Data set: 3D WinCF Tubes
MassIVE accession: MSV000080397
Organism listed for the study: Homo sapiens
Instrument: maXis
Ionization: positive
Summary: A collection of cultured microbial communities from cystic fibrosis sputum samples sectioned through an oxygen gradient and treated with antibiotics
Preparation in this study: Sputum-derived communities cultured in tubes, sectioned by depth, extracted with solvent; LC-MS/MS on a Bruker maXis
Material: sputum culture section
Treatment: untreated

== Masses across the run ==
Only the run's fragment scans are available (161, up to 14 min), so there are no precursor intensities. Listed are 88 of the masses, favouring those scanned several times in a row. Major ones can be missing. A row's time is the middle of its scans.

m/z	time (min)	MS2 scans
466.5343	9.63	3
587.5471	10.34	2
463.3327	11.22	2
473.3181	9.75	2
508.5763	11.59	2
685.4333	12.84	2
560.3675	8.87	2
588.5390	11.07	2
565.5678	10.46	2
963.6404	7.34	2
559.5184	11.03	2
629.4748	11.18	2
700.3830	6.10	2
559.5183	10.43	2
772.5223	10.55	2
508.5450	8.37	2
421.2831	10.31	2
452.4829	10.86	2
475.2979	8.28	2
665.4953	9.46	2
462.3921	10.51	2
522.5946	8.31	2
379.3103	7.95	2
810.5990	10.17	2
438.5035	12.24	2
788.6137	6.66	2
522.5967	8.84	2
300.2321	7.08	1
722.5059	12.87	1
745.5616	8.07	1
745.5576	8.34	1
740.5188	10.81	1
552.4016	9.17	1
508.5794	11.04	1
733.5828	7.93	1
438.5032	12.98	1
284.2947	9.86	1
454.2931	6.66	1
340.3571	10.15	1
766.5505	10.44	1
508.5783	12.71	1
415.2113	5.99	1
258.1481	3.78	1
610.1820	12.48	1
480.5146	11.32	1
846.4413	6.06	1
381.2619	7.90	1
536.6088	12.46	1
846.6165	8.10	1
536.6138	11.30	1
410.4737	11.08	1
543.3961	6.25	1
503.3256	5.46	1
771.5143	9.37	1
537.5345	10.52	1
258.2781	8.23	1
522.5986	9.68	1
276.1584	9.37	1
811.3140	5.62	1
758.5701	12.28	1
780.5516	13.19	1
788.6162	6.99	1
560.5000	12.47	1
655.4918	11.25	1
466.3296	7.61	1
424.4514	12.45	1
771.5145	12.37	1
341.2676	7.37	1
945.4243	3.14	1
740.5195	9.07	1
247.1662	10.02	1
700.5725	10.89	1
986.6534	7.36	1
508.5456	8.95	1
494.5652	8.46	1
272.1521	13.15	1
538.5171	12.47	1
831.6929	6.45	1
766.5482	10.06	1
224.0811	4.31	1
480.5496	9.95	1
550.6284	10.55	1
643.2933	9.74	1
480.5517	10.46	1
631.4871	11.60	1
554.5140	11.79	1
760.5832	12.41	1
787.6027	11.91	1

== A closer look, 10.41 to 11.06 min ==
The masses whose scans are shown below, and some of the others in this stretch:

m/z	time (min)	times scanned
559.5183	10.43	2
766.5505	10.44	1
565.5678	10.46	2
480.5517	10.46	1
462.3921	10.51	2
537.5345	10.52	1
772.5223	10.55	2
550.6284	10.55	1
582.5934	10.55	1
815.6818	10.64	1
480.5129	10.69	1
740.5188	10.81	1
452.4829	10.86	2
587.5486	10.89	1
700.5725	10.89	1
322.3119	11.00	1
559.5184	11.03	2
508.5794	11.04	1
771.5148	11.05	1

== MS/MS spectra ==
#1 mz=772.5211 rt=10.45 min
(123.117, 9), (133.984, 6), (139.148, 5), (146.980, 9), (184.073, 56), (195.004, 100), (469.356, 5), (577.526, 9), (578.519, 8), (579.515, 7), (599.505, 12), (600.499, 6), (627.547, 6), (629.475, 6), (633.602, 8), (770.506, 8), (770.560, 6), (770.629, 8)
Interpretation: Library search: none. Formula: undetermined. Fragments with one fitting formula: 139.148 C10H19+, 123.117 C9H15+.

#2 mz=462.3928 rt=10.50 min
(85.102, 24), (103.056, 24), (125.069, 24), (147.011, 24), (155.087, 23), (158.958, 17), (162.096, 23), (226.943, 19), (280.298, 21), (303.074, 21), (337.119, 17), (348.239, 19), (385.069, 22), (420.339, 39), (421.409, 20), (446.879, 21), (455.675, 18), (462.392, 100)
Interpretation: The ion is C27H53NNaO3+. Another ion of the same compound would help confirm this. Some main peaks are unassigned, so the spectrum may be mixed.

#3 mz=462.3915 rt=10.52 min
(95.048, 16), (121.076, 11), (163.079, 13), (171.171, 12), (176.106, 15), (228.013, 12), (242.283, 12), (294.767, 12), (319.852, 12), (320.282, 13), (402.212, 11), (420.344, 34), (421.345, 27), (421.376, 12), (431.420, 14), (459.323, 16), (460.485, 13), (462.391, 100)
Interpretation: The ion is C27H53NNaO3+. Another ion of the same compound would help confirm this.

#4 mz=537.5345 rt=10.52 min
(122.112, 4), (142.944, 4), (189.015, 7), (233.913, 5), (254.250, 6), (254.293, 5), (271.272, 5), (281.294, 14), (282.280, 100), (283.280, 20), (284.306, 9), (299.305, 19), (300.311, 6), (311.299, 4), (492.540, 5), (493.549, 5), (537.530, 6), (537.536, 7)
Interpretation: [M+H]+ of C34H68N2O2; a weak lead is N-[2-(hexadecanoylamino)ethyl]hexadecanamide, CCCCCCCCCCCCCCCC(=O)NCCNC(=O)CCCCCCCCCCCCCCC or something close to it. Class: Fatty Acyls.
Peaks: 271.272 C16H35N2O+; 281.294 C18H37N2+; 282.280 C18H36NO+; 299.305 C18H39N2O+; 537.530 precursor; 537.536 precursor

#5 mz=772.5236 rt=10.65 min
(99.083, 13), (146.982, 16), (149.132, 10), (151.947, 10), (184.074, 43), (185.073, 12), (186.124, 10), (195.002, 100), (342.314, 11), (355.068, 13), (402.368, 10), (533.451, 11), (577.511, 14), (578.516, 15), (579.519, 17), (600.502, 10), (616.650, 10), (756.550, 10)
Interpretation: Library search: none. Formula: undetermined. Fragments with one fitting formula: 149.132 C11H17+.

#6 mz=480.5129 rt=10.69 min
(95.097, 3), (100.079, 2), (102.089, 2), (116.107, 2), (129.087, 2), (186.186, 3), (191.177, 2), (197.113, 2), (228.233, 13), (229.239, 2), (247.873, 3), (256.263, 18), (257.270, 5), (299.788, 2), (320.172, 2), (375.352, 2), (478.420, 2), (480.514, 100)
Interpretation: Tentative composition C32H66NO+. A better scan would help confirm this.

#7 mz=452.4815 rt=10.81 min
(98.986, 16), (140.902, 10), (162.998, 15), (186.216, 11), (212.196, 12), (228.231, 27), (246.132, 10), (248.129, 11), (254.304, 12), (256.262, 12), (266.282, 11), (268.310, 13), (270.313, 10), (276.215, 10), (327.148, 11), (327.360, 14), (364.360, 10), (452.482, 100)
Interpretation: Tentative composition C30H62NO+.

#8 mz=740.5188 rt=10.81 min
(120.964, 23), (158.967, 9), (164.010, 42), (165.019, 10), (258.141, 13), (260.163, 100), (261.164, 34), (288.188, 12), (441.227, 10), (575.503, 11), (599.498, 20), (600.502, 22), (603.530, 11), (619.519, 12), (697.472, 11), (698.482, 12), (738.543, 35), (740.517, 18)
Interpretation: Tentative composition C39H76NNaO8P+.
Peaks: 165.019 C8H5O4+; 599.498 C37H68NaO4+; 603.530 C37H72NaO4+; 619.519 C37H73NaO3P+; 697.472 C37H71NaO8P+; 740.517 precursor

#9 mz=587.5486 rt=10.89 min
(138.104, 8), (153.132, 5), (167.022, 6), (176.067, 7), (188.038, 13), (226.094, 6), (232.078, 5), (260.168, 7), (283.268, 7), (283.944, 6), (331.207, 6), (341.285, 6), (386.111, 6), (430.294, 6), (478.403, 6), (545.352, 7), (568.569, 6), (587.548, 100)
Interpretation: Tentative composition C36H72N2NaO2+. Another ion of the same compound would help confirm this.

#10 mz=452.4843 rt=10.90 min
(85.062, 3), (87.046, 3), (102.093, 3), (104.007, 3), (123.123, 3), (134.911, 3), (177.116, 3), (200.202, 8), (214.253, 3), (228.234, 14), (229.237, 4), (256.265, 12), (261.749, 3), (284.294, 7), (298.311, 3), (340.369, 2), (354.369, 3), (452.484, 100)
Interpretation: Tentative composition C30H62NO+. A better scan would help confirm this.

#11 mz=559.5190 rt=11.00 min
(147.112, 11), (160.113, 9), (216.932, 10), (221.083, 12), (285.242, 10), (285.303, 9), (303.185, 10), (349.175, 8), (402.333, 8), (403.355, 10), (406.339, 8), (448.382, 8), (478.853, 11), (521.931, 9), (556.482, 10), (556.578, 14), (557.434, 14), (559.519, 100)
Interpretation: Tentative composition C34H68N2NaO2+. Another ion of the same compound would help confirm this.

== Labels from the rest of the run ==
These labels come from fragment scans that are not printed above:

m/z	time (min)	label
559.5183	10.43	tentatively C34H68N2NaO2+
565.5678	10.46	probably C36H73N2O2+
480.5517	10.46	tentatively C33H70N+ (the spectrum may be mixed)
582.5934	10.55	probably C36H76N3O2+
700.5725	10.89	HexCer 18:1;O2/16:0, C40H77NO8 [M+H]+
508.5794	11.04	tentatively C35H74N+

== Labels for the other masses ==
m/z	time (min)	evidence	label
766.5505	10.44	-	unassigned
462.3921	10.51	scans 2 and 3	probably C27H53NNaO3+ (the spectrum may be mixed)
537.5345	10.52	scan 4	tentatively N-[2-(hexadecanoylamino)ethyl]hexadecanamide or an isomer, C34H68N2O2 [M+H]+, usually a lab contaminant
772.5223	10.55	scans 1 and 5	unassigned
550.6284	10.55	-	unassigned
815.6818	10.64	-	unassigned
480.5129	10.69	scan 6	tentatively C32H66NO+
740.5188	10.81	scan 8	tentatively C39H76NNaO8P+
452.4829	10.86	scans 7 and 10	tentatively C30H62NO+
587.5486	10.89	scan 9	tentatively C36H72N2NaO2+
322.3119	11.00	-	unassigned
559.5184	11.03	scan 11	tentatively C34H68N2NaO2+
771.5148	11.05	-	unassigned